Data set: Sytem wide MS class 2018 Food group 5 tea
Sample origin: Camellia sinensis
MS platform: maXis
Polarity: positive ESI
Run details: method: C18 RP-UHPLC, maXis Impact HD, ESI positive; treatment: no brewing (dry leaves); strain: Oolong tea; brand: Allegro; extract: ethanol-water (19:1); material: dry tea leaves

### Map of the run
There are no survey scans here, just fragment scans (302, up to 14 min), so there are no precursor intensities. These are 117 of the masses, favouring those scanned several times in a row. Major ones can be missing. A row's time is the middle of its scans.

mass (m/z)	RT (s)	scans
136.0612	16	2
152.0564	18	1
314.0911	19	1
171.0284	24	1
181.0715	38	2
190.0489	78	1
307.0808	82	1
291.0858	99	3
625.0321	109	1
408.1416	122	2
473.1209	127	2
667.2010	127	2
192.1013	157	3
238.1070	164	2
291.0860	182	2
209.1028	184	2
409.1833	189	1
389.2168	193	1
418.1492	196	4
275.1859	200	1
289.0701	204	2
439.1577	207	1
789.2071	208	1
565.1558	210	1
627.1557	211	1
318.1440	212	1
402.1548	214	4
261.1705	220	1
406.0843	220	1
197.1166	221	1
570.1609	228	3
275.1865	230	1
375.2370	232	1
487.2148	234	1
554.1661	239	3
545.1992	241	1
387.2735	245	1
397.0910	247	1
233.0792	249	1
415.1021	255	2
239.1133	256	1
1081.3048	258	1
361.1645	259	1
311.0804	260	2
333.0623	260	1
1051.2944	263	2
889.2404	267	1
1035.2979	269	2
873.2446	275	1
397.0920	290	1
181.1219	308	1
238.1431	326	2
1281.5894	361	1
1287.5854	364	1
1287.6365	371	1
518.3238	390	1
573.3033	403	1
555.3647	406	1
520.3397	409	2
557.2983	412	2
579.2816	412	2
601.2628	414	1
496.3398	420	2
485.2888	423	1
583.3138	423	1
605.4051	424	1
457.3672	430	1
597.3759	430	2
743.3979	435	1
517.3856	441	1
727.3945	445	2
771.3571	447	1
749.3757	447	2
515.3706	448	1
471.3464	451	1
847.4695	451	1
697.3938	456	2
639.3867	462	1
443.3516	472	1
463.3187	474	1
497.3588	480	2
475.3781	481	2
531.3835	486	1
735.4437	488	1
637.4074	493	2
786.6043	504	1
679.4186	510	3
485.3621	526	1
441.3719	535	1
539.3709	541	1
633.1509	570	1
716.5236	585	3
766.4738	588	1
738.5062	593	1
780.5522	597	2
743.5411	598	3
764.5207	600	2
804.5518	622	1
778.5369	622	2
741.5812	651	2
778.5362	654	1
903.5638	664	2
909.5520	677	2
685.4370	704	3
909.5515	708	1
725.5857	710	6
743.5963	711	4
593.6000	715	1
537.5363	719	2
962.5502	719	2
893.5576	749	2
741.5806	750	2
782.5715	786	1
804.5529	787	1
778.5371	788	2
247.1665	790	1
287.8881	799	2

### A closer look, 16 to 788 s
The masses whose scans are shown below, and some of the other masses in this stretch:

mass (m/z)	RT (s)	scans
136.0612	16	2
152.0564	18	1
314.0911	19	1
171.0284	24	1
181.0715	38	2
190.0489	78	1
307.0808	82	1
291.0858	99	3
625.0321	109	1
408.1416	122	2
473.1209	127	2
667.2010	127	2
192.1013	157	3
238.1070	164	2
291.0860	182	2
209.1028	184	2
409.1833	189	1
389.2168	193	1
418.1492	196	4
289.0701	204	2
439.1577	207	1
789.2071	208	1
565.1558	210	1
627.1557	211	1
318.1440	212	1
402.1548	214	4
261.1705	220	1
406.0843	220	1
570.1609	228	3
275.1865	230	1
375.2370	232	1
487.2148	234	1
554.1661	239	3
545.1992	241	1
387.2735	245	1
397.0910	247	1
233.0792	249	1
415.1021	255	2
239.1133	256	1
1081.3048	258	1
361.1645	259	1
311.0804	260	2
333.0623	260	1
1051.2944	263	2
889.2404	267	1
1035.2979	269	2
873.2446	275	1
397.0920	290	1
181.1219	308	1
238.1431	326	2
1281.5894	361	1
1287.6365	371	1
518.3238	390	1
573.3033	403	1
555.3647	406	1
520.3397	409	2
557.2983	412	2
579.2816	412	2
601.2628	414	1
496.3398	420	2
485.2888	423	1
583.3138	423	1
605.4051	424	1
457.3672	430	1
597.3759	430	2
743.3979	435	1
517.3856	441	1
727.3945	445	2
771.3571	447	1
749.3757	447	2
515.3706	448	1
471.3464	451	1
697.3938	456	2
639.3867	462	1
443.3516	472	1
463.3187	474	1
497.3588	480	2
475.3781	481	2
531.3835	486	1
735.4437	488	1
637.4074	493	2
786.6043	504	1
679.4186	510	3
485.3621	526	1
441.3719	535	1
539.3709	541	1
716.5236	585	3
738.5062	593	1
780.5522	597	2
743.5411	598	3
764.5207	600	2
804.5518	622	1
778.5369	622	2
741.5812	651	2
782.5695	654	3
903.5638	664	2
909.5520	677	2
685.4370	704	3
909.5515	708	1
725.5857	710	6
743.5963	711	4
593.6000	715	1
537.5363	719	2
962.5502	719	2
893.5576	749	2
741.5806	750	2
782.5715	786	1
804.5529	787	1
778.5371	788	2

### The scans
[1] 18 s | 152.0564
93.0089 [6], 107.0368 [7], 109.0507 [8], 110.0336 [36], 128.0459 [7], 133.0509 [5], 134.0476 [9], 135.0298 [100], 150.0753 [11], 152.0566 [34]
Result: [M+H]+, C5H5N5O, c1(N)nc(O)c2[nH]cnc2n1, guanine [level 2]. Compound class: Organoheterocyclic compounds > Imidazopyrimidines.
Fragment ions:
- 109.0507: C4H5N4+ loss of HNCO
- 110.0336: C4H4N3O+ loss of CH2N2
- 135.0298: C5H3N4O+ loss of NH3
- 152.0566: C5H6N5O+ precursor

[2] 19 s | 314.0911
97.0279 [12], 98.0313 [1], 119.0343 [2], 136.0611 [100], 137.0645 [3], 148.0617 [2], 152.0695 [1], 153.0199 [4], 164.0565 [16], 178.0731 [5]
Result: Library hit: 5'-Deoxy-5'-(methylsulfinyl)adenosine; C11H15N5O4S; [M+H]+; CS(=O)CC1OC(n2cnc3c(N)ncnc32)C(O)C1O. Compound class: Nucleosides, nucleotides, and analogues > 5'-deoxyribonucleosides.
Fragment ions:
- 97.0279: C5H5O2+
- 136.0611: C5H6N5+ protonated adenine
- 148.0617: C6H6N5+
- 152.0695: C8H10NO2+
- 164.0565: C6H6N5O+

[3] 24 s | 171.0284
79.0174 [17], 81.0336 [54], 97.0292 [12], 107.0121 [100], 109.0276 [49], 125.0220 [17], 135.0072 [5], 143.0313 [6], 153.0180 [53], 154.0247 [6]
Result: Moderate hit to Gallic acid, O=C(O)c1cc(O)c(O)c(O)c1; C7H6O5 as [M+H]+. The formula is firmer than the structure. Class: Benzenoids > Benzene and substituted derivatives.
Fragment ions:
- 79.0174: C5H3O+ loss of C2H4O4
- 81.0336: C5H5O+ loss of C2H2O4
- 109.0276: C6H5O2+ loss of CH2O3
- 125.0220: C6H5O3+ loss of CH2O2
- 153.0180: C7H5O4+ loss of H2O

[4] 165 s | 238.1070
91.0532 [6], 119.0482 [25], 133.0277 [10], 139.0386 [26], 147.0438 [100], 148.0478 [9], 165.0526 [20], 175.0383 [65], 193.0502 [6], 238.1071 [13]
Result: Composition C12H16NO4+; not identified further.
Fragment ions:
- 91.0532: C7H7+
- 119.0482: C8H7O+
- 133.0277: C8H5O2+
- 139.0386: C7H7O3+ loss of C5H9NO
- 147.0438: C9H7O2+ loss of C3H9NO2
- 175.0383: C10H7O3+
- 238.1071: C12H16NO4+ precursor

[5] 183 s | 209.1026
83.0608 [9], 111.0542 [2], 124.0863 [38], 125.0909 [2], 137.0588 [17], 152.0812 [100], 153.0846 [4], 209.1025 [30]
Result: Composition C9H13N4O2+; not identified further. Likely class: Imidazopyrimidines.
Fragment ions:
- 83.0608: C4H7N2+
- 124.0863: C6H10N3+ loss of C3H3NO2
- 152.0812: C7H10N3O+ loss of C2H3NO
- 209.1025: C9H13N4O2+ precursor

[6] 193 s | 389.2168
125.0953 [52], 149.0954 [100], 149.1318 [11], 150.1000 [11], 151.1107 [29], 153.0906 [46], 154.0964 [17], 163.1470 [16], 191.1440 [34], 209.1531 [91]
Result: C19H33O8+; most likely C19H32O8 as [M+H]+. No structure assigned. Likely class: Fatty Acyls.
Fragment ions:
- 125.0953: C8H13O+
- 149.0954: C10H13O+
- 149.1318: C11H17+
- 151.1107: C10H15O+
- 153.0906: C9H13O2+
- 163.1470: C12H19+
- 209.1531: C13H21O2+

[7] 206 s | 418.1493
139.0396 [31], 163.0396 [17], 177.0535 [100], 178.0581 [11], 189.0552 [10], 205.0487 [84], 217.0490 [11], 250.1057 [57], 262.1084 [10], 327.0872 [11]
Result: Formula C21H23NO8, ion [M+H]+. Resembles N-ethyl-2-pyrrolidinone substituted flavan-3-ols (three hydroxy groups on B-ring) (CCN1C(=O)CCC1c1c(O)cc(O)c2c1OC(c1cc(O)c(O)c(O)c1)C(O)C2) but not peak for peak; possibly an isomer. Class: Phenylpropanoids and polyketides / Flavonoids.
Fragment ions:
- 177.0535: C10H9O3+
- 205.0487: C11H9O4+
- 217.0490: C12H9O4+
- 250.1057: C13H16NO4+

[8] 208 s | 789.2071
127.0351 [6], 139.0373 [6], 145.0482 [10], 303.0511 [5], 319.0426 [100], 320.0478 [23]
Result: C33H41O22+; most likely C33H40O22 as [M+H]+. No structure assigned. Likely class: Flavonoids.
Fragment ions:
- 145.0482: C6H9O4+
- 319.0426: C15H11O8+
Chance of each structure for C33H40O22 [M+H]+:
- CC1OC(Oc2c(-c3cc(O)c(O)c(O)c3)oc3cc(O)cc(O)c3c2=O)C(O)C(OC2OC(CO)C(OC3OC(CO)C(O)C(O)C3O)C(O)C2O)C1O (11%)
- CC1OC(OCC2OC(Oc3c(-c4cc(O)c(O)c(O)c4)oc4cc(O)cc(O)c4c3=O)C(O)C(O)C2O)C(O)C(OC2OC(CO)C(O)C(O)C2O)C1O (8%)
- CC1OC(Oc2c(-c3cc(O)c(O)c(O)c3)oc3cc(O)cc(O)c3c2=O)C(OC2OC(CO)C(O)C(OC3OC(CO)C(O)C(O)C3O)C2O)C(O)C1O (7%)
- CC1OC(OC2C(O)C(CO)OC(OCC3OC(Oc4c(-c5cc(O)c(O)c(O)c5)oc5cc(O)cc(O)c5c4=O)C(O)C(O)C3O)C2O)C(O)C(O)C1O (6%)
- CC1OC(Oc2c(-c3cc(O)c(O)c(O)c3)oc3cc(O)cc(O)c3c2=O)C(OC2OC(CO)C(OC3OC(CO)C(O)C(O)C3O)C(O)C2O)C(O)C1O (5%)
- something else (63%)

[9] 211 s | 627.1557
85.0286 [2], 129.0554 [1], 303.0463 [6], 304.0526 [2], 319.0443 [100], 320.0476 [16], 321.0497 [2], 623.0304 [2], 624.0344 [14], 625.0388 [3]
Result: Composition C27H31O17+; not identified further.
Fragment ions:
- 319.0443: C15H11O8+

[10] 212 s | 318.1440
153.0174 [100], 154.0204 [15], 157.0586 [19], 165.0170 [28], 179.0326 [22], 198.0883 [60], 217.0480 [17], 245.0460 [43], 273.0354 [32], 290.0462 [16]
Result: Tentative composition C16H20N3O4+. The call may need more than this one scan.
Fragment ions:
- 153.0174: C7H5O4+
- 165.0170: C8H5O4+
- 179.0326: C9H7O4+
- 198.0883: C10H14O4+•
- 217.0480: C12H9O4+
Chance of each structure for C16H19N3O4 [M+H]+:
- CC1NC(C(=O)NC(CO)C(=O)O)Cc2c1[nH]c1ccccc21 (in silico) (12%)
- something else (88%)

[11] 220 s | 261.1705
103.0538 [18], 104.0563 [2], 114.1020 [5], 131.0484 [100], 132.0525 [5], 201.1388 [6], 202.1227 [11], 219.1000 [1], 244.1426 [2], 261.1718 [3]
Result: C14H21N4O+; most likely C14H20N4O as [M+H]+. No structure assigned. Likely class: Cinnamic acids and derivatives.
Fragment ions:
- 103.0538: C8H7+
- 114.1020: C5H12N3+
- 131.0484: C9H7O+
- 201.1388: C13H17N2+ loss of CH4N2O
- 202.1227: C13H16NO+ loss of CH5N3
- 261.1718: C14H21N4O+ precursor
Chance of each structure for C14H20N4O [M+H]+:
- N-[4-(diaminomethylideneamino)butyl]-3-phenylprop-2-enamide, N=C(N)NCCCCNC(=O)C=Cc1ccccc1 (in silico) (23%)
- something else (77%)

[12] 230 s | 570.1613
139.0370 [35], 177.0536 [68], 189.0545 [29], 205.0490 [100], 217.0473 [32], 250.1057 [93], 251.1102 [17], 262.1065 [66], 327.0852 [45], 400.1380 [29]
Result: Neutral formula C28H27NO12 ([M+H]+); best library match Purines V-VIII gallate, SMILES c1(O)cc(O)c(C2CCC(=O)N2CC)c2c1CC(OC(=O)c1cc(O)c(O)c(O)c1)C(c1cc(O)c(O)c(O)c1)O2.
Fragment ions:
- 177.0536: C10H9O3+
- 189.0545: C11H9O3+
- 205.0490: C11H9O4+
- 250.1057: C13H16NO4+
- 262.1065: C14H16NO4+
- 327.0852: C18H15O6+
- 400.1380: C21H22NO7+

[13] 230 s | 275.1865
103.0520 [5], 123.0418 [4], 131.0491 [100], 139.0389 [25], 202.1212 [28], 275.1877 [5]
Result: C15H23N4O+; most likely C15H22N4O as [M+H]+. No structure assigned. A better scan would help confirm this.
Fragment ions:
- 131.0491: C9H7O+
- 202.1212: C13H16NO+ loss of C2H7N3
- 275.1877: C15H23N4O+ precursor
Chance of each structure for C15H22N4O [M+H]+:
- CNC(=N)NCCCCNC(=O)C=Cc1ccccc1 (in silico) (17%)
- something else (83%)

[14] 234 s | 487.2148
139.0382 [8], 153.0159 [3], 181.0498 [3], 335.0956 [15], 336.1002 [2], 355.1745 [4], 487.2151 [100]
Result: C21H36NaO11+; most likely C21H36O11 as [M+Na]+. No structure assigned.
Fragment ions:
- 139.0382: C7H7O3+
- 153.0159: C5H6NaO4+
- 181.0498: C9H9O4+
- 355.1745: C18H27O7+
- 487.2151: C21H36NaO11+ precursor

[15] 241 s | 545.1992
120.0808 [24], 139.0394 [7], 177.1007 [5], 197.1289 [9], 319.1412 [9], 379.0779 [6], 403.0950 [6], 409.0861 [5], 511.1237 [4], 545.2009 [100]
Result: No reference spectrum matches. Formula: undetermined. Fragments with one fitting formula: 139.0394 C7H7O3+, 120.0808 C8H10N+.

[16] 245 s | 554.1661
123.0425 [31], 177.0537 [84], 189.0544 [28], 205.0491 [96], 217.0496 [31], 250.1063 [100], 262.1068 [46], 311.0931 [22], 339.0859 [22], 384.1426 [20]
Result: Tentative: Purines I-IV gallate (C28H27NO11, [M+H]+), CCN1C(=O)CCC1c1c(O)cc(O)c2c1OC(c1ccc(O)c(O)c1)C(OC(=O)c1cc(O)c(O)c(O)c1)C2, or a close isomer.
Fragment ions:
- 177.0537: C10H9O3+
- 189.0544: C11H9O3+
- 205.0491: C11H9O4+
- 250.1063: C13H16NO4+
- 262.1068: C14H16NO4+
- 384.1426: C21H22NO6+

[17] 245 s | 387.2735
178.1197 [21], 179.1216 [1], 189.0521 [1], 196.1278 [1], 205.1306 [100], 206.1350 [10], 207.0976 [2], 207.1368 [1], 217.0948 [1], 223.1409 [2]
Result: Composition C20H36N4NaO2+; not identified further.
Fragment ions:
- 178.1197: C9H17NNaO+
- 205.1306: C10H18N2NaO+

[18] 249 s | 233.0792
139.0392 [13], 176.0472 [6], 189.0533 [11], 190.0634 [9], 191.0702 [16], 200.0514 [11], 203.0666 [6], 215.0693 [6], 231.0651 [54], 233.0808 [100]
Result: Tentative composition C13H13O4+.

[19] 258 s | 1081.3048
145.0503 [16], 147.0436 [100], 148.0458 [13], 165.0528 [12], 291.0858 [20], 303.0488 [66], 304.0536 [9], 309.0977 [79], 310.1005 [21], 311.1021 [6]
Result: Tentatively CC1OC(OCC2OC(Oc3c(-c4ccc(O)c(O)c4)oc4cc(O)cc(O)c4c3=O)C(OC(=O)C=Cc3ccc(O)cc3)C(OC3OC(CO)C(O)C(O)C3O)C2O)C(O)C(OC2OC(CO)C(O)C(O)C2O)C1O or a related isomer (C48H56O28, [M+H]+). Likely class: Flavonoids.
Fragment ions:
- 147.0436: C9H7O2+
- 291.0858: C15H15O6+
- 303.0488: C15H11O7+
- 309.0977: C15H17O7+
Chance of each structure for C48H56O28 [M+H]+:
- CC1OC(OCC2OC(Oc3c(-c4ccc(O)c(O)c4)oc4cc(O)cc(O)c4c3=O)C(OC(=O)C=Cc3ccc(O)cc3)C(OC3OC(CO)C(O)C(O)C3O)C2O)C(O)C(OC2OC(CO)C(O)C(O)C2O)C1O (11%)
- something else (89%)

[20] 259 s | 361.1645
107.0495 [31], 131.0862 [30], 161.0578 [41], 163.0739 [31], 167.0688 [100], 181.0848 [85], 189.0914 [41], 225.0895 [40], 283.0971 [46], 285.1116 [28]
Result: Composition C20H25O6+; not identified further.
Fragment ions:
- 107.0495: C7H7O+
- 163.0739: C10H11O2+
- 167.0688: C9H11O3+
- 181.0848: C10H13O3+
- 189.0914: C12H13O2+
- 225.0895: C15H13O2+
- 283.0971: C17H15O4+
- 285.1116: C17H17O4+ loss of C3H8O2

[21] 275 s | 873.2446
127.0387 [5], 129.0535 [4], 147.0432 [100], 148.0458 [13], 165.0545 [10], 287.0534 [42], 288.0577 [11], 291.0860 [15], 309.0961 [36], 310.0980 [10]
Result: Putatively camellikaempferoside A (C41H44O21, [M+H]+): CC1OC(OCC2OC(Oc3c(-c4ccc(O)cc4)oc4cc(O)cc(O)c4c3=O)C(OC(=O)C=Cc3ccc(O)cc3)C(OC3OCC(O)C(O)C3O)C2O)C(O)C(O)C1O Stereochemistry is not determined.
Fragment ions:
- 127.0387: C6H7O3+
- 129.0535: C6H9O3+
- 147.0432: C9H7O2+
- 165.0545: C9H9O3+
- 287.0534: C15H11O6+
- 291.0860: C15H15O6+
- 309.0961: C15H17O7+

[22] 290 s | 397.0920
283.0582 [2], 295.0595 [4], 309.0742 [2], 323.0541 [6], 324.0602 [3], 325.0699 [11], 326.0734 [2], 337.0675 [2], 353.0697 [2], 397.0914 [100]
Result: Composition C21H17O8+; not identified further.
Fragment ions:
- 283.0582: C16H11O5+
- 295.0595: C17H11O5+
- 309.0742: C18H13O5+ loss of C3H4O3
- 323.0541: C18H11O6+ loss of C3H6O2
- 324.0602: C18H12O6+•
- 325.0699: C18H13O6+ loss of C3H4O2
- 337.0675: C19H13O6+ loss of C2H4O2
- 397.0914: C21H17O8+ precursor

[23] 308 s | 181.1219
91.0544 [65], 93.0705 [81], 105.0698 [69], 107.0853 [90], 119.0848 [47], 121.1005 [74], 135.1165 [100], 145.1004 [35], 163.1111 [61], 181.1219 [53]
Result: C11H16O2, [M+H]+: Dihydroactinidiolide or an isomer (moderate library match). CC1(C)CCCC2(C)OC(=O)C=C12. (Benzofurans).
Fragment ions:
- 91.0544: C7H7+ loss of C4H10O2
- 93.0705: C7H9+ loss of C4H8O2
- 105.0698: C8H9+ loss of C3H8O2
- 107.0853: C8H11+ loss of C3H6O2
- 119.0848: C9H11+ loss of C2H6O2
- 121.1005: C9H13+ loss of C2H4O2
- 135.1165: C10H15+ loss of CH2O2
- 145.1004: C11H13+ loss of 2 H2O
- 163.1111: C11H15O+ loss of H2O
- 181.1219: C11H17O2+ precursor

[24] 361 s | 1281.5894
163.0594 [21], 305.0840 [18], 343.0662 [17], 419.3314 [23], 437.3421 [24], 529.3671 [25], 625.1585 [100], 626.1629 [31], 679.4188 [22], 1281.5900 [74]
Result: Tentative composition C61H94NaO27+. A better scan would help confirm this.

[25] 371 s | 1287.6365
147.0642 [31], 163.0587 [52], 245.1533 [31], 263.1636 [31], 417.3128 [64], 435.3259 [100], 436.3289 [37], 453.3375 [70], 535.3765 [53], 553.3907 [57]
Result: Tentatively Floratheasaponin E, CC=C(C)C(=O)OC1C(OC(=O)C(C)=CC)C2(CO)C(CC1(C)C)C1=CCC3C4(C)CCC(OC5OC(C(=O)O)C(O)C(OC6OCC(O)C(O)C6OC6OC(C)C(O)C(O)C6O)C5OC5OC(CO)C(O)C(O)C5O)C(C)(C)C4CCC3(C)C1(C)C(O)C2O or a related isomer (C63H98O27, [M+H]+). Likely class: Prenol lipids.
Fragment ions:
- 147.0642: C6H11O4+
- 163.0587: C6H11O5+
- 245.1533: C16H21O2+
- 263.1636: C16H23O3+
- 417.3128: C30H41O+
- 435.3259: C30H43O2+
- 453.3375: C30H45O3+
Chance of each structure for C63H98O27 [M+H]+:
- Floratheasaponin E, CC=C(C)C(=O)OC1C(OC(=O)C(C)=CC)C2(CO)C(CC1(C)C)C1=CCC3C4(C)CCC(OC5OC(C(=O)O)C(O)C(OC6OCC(O)C(O)C6OC6OC(C)C(O)C(O)C6O)C5OC5OC(CO)C(O)C(O)C5O)C(C)(C)C4CCC3(C)C1(C)C(O)C2O (16%)
- something else (84%)

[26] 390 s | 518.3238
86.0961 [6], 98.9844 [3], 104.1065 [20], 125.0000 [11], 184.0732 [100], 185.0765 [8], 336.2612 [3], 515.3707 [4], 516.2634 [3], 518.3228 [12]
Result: lysophosphatidylcholine; LPC 18:3; C26H48NO7P; [M+H]+. Double-bond position and branching are not determined.
Fragment ions:
- 86.0961: C5H12N+
- 104.1065: C5H14NO+
- 125.0000: C2H6O4P+
- 184.0732: C5H15NO4P+
- 518.3228: C26H49NO7P+ precursor

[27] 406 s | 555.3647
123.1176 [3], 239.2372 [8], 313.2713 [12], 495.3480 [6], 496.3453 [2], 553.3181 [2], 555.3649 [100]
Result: Tentative composition C32H52NaO6+.
Fragment ions:
- 239.2372: C16H31O+
- 313.2713: C19H37O3+
- 495.3480: C32H47O4+
- 555.3649: C32H52NaO6+ precursor

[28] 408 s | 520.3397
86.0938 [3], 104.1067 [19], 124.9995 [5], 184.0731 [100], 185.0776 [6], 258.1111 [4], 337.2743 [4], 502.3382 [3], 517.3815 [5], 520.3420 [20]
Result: LPC 18:2, C26H50NO7P, [M+H]+; lysophosphatidylcholine by its class-specific fragments.
Fragment ions:
- 104.1067: C5H14NO+
- 124.9995: C2H6O4P+
- 184.0731: C5H15NO4P+
- 258.1111: C15H16NO3+
- 337.2743: C21H37O3+
- 520.3420: C26H51NO7P+ precursor

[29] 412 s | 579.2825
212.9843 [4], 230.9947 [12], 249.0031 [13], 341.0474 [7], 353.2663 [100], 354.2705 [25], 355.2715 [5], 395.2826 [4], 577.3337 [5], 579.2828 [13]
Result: Likely the lipid SQMG 16:0 (C25H48O11S, [M+Na]+).
Fragment ions:
- 230.9947: C8H7O6S+
- 395.2826: C20H43O5S+
- 579.2828: C25H48NaO11S+ precursor

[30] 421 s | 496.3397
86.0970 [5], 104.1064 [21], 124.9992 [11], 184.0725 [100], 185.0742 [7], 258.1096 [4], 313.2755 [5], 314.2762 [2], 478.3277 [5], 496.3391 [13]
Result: Fragments are those of a lysophosphatidylcholine. Mass fits LPC 16:0, C24H50NO7P, as [M+H]+.
Fragment ions:
- 86.0970: C5H12N+
- 104.1064: C5H14NO+
- 124.9992: C2H6O4P+
- 184.0725: C5H15NO4P+
- 258.1096: C8H21NO6P+
- 478.3277: C24H49NO6P+ loss of H2O
- 496.3391: C24H51NO7P+ precursor

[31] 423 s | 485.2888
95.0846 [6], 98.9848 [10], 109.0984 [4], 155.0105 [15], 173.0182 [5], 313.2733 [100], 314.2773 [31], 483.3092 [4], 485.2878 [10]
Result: Lipid LPG 16:0 (C22H45O9P, [M+H]+), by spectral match. Branching and the place of the chain on the backbone are not determined. Belongs to lysophosphatidylglycerol.
Fragment ions:
- 155.0105: C3H8O5P+
- 313.2733: C19H37O3+
- 485.2878: C22H46O9P+ precursor

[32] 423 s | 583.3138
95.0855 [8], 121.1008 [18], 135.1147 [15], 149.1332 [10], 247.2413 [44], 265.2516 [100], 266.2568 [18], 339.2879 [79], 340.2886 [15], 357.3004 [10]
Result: C27H51O11S+; most likely C27H50O11S as [M+H]+. No structure assigned. Likely class: Glycerolipids.
Fragment ions:
- 95.0855: C7H11+
- 121.1008: C9H13+
- 247.2413: C18H31+
- 265.2516: C18H33O+
- 339.2879: C21H39O3+
- 357.3004: C21H41O4+

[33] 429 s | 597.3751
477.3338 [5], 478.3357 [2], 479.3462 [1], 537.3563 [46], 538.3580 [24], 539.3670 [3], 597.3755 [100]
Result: C34H54NaO7+; most likely C34H54O7 as [M+Na]+. No structure assigned.
Fragment ions:
- 538.3580: C32H51NaO5+•
- 539.3670: C32H52NaO5+ loss of C2H2O2
- 597.3755: C34H54NaO7+ precursor

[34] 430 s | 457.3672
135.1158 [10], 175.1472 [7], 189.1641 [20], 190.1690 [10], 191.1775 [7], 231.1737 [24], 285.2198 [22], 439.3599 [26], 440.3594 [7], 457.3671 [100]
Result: C30H49O3+; most likely C30H48O3 as [M+H]+. No structure assigned. Likely class: Prenol lipids.
Fragment ions:
- 135.1158: C10H15+
- 175.1472: C13H19+
- 189.1641: C14H21+
- 231.1737: C16H23O+
- 285.2198: C20H29O+
- 457.3671: C30H49O3+ precursor

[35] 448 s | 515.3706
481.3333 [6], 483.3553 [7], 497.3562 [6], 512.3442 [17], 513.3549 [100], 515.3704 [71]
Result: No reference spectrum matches. Candidate ion formulas, none certain: C27H51N2O7+ 0.11.

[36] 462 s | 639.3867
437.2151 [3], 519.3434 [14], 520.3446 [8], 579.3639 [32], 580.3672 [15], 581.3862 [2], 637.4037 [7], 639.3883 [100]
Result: C36H56NaO8+; most likely C36H56O8 as [M+Na]+. No structure assigned.
Fragment ions:
- 579.3639: C34H52NaO6+ loss of C2H4O2
- 639.3883: C36H56NaO8+ precursor
Chance of each structure for C36H56O8 [M+Na]+:
- CC(=O)OC(CC(C)C1=C2CC(OC(C)=O)C3C4(C)CCC(=O)C(C)(C)C4CCC3(C)C2(C)CC1)C(OC(C)=O)C(C)(C)O (5%)
- CC(=O)OC1CC2(C)C3CC(OC(C)=O)C4C(C)(C)C(OC(C)=O)CCC45CC35CCC2(C)C1C1(C)CCC(C(C)(C)O)O1 (5%)
- something else (90%)

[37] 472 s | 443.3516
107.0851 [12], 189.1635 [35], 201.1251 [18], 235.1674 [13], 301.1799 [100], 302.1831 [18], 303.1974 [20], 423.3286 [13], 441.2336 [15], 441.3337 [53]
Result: Tentative composition C29H47O3+.
Fragment ions:
- 107.0851: C8H11+
- 189.1635: C14H21+
- 235.1674: C15H23O2+
- 301.1799: C19H25O3+
Chance of each structure for C29H46O3 [M+H]+:
- 4beta-methylzymosterol-4alpha-carboxylate, CC(C)=CCCC(C)C1CCC2C3=C(CCC21C)C1(C)CCC(O)C(C)(C(=O)O)C1CC3 (10%)
- CC1(C)CCC2(O)C(=O)CC3(C)C(=CCC4C5(C)CCC(O)C(C)(C)C5CCC43C)C2C1 (4%)
- something else (86%)

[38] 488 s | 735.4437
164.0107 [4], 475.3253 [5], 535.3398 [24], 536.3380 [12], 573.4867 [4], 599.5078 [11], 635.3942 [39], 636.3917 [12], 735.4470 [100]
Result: C42H64NaO9+; most likely C42H64O9 as [M+Na]+. No structure assigned.
Fragment ions:
- 635.3942: C39H55O7+
- 735.4470: C42H64NaO9+ precursor
Chance of each structure for C42H64O9 [M+Na]+:
- C=CCCC(=O)OCC1(C)C(O)CCC2(C)C1CCC1(C)C2CC=C2C3CC(C)(C)C(OC(C)=O)C(O)C3(COC(=O)CCC=C)C(O)CC21C (21%)
- CC=C(C)C(=O)OC1C(OC(=O)C(C)=CC)C2(CO)C(CC1(C)C)C1=CCC3C4(C)CCC(O)C(C)(C)C4CCC3(C)C1(C)C(O)C2OC(C)=O (10%)
- something else (69%)

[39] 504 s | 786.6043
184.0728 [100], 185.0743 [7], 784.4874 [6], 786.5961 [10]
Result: Composition C44H85NO8P+; not identified further.
Fragment ions:
- 184.0728: C5H15NO4P+
- 786.5961: C44H85NO8P+ precursor

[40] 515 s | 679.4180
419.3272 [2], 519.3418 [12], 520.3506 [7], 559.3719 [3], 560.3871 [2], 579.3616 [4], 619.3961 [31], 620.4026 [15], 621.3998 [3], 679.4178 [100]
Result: Tentative composition C39H60NaO8+.
Fragment ions:
- 559.3719: C35H52NaO4+
- 579.3616: C34H52NaO6+
- 679.4178: C39H60NaO8+ precursor

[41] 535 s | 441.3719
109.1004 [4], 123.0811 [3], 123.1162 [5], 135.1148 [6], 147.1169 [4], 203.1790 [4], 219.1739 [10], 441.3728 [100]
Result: Composition C30H49O2+; not identified further.
Fragment ions:
- 109.1004: C8H13+
- 123.1162: C9H15+
- 147.1169: C11H15+
- 203.1790: C15H23+
- 219.1739: C15H23O+
- 441.3728: C30H49O2+ precursor

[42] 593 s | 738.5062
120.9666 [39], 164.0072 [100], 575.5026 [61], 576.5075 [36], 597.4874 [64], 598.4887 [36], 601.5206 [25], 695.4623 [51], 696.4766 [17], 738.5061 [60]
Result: C39H74NNaO8P+; most likely C39H74NO8P as [M+Na]+. No structure assigned. Likely class: Glycerophospholipids.
Fragment ions:
- 164.0072: C2H8NNaO4P+
- 598.4887: C33H70NNaO4P+
- 695.4623: C37H69NaO8P+ loss of C2H5N
- 738.5061: C39H74NNaO8P+ precursor

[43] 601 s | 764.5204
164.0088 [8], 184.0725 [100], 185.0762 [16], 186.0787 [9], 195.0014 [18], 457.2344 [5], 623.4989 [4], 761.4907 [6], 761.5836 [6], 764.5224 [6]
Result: Tentative composition C43H75NO8P+. The call may need more than this one scan.
Fragment ions:
- 184.0725: C5H15NO4P+
- 457.2344: C23H38O7P+
- 764.5224: C43H75NO8P+ precursor

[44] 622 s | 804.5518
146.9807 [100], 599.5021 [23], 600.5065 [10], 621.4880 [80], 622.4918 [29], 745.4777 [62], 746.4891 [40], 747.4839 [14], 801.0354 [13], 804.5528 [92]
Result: Tentative composition C44H80NNaO8P+. Likely class: Glycerophospholipids.
Fragment ions:
- 146.9807: C2H5NaO4P+
- 621.4880: C41H65O4+
- 745.4777: C41H71NaO8P+ loss of C3H9N
- 804.5528: C44H80NNaO8P+ precursor

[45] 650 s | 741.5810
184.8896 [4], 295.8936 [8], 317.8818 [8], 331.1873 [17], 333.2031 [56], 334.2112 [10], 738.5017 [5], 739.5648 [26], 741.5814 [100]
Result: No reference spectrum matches. Candidate ion formulas, none certain: C50H77O4+ 0.18.

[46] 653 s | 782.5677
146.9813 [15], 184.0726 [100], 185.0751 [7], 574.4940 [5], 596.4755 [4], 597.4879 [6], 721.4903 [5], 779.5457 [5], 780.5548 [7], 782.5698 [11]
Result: Tentative composition C44H81NO8P+. Likely class: Glycerophospholipids.
Fragment ions:
- 184.0726: C5H15NO4P+
- 574.4940: C33H69NO4P+
- 597.4879: C39H65O4+
- 782.5698: C44H81NO8P+ precursor

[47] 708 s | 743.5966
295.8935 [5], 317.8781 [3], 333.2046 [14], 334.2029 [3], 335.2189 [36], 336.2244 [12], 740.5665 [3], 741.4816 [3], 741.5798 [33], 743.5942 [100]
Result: Tentative composition C48H80NaO4+.

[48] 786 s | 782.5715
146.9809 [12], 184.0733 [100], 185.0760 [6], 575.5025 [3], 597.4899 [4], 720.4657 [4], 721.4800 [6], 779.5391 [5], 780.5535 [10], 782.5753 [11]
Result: Tentative composition C44H81NO8P+. Likely class: Glycerophospholipids.
Fragment ions:
- 184.0733: C5H15NO4P+
- 782.5753: C44H81NO8P+ precursor

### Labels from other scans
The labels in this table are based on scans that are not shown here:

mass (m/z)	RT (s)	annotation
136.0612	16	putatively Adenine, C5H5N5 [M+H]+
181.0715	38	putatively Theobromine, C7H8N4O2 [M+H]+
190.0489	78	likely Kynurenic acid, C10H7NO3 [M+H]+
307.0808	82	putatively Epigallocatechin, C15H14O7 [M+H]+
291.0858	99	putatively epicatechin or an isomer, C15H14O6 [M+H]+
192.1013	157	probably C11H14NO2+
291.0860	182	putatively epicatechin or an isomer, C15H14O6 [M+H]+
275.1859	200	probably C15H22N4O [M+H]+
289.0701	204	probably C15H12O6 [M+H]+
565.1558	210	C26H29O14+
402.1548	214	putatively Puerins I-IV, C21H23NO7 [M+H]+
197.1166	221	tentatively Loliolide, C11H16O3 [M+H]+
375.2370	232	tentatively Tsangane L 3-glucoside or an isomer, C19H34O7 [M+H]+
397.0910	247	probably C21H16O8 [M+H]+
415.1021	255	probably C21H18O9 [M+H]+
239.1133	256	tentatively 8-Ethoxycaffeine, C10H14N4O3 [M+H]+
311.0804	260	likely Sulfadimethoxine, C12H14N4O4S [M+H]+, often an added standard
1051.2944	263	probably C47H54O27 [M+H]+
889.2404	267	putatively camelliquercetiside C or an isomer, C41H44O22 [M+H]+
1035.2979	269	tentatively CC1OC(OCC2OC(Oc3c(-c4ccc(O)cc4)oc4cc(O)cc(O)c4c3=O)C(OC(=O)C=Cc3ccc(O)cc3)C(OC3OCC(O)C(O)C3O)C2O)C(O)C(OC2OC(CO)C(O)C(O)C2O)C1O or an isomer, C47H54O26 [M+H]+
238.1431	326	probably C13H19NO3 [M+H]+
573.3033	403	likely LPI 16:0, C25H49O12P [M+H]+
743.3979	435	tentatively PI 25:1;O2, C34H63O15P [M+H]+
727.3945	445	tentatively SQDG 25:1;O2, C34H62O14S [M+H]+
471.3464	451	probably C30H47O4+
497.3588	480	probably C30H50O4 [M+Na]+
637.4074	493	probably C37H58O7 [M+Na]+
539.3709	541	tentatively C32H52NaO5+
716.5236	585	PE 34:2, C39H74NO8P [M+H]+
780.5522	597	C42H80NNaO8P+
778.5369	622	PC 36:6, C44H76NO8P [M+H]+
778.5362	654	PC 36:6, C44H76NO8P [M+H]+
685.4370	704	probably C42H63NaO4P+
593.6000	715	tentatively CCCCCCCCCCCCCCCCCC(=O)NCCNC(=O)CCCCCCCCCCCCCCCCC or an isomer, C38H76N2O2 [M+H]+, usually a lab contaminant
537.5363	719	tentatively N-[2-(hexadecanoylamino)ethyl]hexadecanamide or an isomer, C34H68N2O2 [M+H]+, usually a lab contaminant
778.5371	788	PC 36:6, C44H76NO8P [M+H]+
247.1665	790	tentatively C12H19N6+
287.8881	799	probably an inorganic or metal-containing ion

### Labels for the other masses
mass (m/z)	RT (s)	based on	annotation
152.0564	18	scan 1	putatively guanine, C5H5N5O [M+H]+
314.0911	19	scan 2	putatively 5'-Deoxy-5'-(methylsulfinyl)adenosine, C11H15N5O4S [M+H]+
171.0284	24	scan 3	tentatively Gallic acid or an isomer, C7H6O5 [M+H]+
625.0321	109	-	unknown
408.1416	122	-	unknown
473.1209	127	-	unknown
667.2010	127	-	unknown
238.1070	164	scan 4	C12H16NO4+
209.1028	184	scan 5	C9H13N4O2+
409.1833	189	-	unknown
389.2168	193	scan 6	probably C19H32O8 [M+H]+
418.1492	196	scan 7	tentatively N-ethyl-2-pyrrolidinone substituted flavan-3-ols (three hydroxy groups on B-ring) or an isomer, C21H23NO8 [M+H]+
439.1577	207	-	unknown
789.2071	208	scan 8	probably C33H40O22 [M+H]+
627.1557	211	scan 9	C27H31O17+
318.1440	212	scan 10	tentatively C16H20N3O4+
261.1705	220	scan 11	probably C14H20N4O [M+H]+
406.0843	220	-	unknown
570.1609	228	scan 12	putatively Purines V-VIII gallate, C28H27NO12 [M+H]+
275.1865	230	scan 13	probably C15H22N4O [M+H]+
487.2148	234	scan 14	probably C21H36O11 [M+Na]+
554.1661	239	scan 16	tentatively Purines I-IV gallate or an isomer, C28H27NO11 [M+H]+
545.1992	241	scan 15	unknown
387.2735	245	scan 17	C20H36N4NaO2+
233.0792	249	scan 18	tentatively C13H13O4+
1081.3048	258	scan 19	tentatively CC1OC(OCC2OC(Oc3c(-c4ccc(O)c(O)c4)oc4cc(O)cc(O)c4c3=O)C(OC(=O)C=Cc3ccc(O)cc3)C(OC3OC(CO)C(O)C(O)C3O)C2O)C(O)C(OC2OC(CO)C(O)C(O)C2O)C1O or an isomer, C48H56O28 [M+H]+
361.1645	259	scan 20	C20H25O6+
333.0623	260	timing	probably [M+Na]+ of the molecule that gives 311.0804 (likely Sulfadimethoxine), often an added standard
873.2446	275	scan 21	putatively camellikaempferoside A or an isomer, C41H44O21 [M+H]+
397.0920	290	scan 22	C21H17O8+
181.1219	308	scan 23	tentatively Dihydroactinidiolide or an isomer, C11H16O2 [M+H]+
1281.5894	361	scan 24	tentatively C61H94NaO27+
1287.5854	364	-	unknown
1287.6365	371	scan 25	tentatively Floratheasaponin E or an isomer, C63H98O27 [M+H]+
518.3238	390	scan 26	LPC 18:3, C26H48NO7P [M+H]+
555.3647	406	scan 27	tentatively C32H52NaO6+
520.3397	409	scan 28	LPC 18:2, C26H50NO7P [M+H]+
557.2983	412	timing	probably [M+H]+ of the molecule that gives 579.2816 (likely SQMG 16:0)
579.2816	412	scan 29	likely SQMG 16:0, C25H48O11S [M+Na]+
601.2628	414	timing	probably [M+2Na-H]+ of the molecule that gives 579.2816 (likely SQMG 16:0)
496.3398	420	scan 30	LPC 16:0, C24H50NO7P [M+H]+
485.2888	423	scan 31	putatively LPG 16:0, C22H45O9P [M+H]+
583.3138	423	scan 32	probably C27H50O11S [M+H]+
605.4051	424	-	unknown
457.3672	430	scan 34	probably C30H48O3 [M+H]+
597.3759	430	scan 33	probably C34H54O7 [M+Na]+
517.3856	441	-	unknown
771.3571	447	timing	probably [M+2Na-H]+ of the molecule that gives 727.3945 (tentatively SQDG 25:1;O2)
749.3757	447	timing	probably [M+Na]+ of the molecule that gives 727.3945 (tentatively SQDG 25:1;O2)
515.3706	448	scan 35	unknown
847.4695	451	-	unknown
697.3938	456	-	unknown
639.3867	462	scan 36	probably C36H56O8 [M+Na]+
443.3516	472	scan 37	tentatively C29H47O3+
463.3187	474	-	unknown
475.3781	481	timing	probably [M+H]+ of the molecule that gives 497.3588 (C30H50O4)
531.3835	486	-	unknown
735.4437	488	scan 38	probably C42H64O9 [M+Na]+
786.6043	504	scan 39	C44H85NO8P+
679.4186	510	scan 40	tentatively C39H60NaO8+
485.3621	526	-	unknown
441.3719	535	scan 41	C30H49O2+
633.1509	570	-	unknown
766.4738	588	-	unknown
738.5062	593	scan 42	probably C39H74NO8P [M+Na]+
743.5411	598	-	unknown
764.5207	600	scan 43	tentatively C43H75NO8P+
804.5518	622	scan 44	tentatively C44H80NNaO8P+
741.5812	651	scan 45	unknown
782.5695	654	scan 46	tentatively C44H81NO8P+
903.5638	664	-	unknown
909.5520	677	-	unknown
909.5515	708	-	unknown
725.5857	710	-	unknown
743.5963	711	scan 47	tentatively C48H80NaO4+
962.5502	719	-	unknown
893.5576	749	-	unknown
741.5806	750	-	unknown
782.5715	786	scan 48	tentatively C44H81NO8P+
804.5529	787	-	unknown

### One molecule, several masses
- At 260 s, 2 masses probably come from one molecule, likely Sulfadimethoxine (C12H14N4O4S), often an added standard: 311.0804 [M+H]+ and 333.0623 [M+Na]+.
- At 412 s, 3 masses probably come from one molecule, likely SQMG 16:0 (C25H48O11S): 579.2816 [M+Na]+, 557.2983 [M+H]+ and 601.2628 [M+2Na-H]+.
- At 445 s, 3 masses probably come from one molecule, tentatively SQDG 25:1;O2 (C34H62O14S): 727.3945 [M+H]+, 749.3757 [M+Na]+ and 771.3571 [M+2Na-H]+.
- At 480 s, 2 masses probably come from one molecule, C30H50O4: 497.3588 [M+Na]+ and 475.3781 [M+H]+.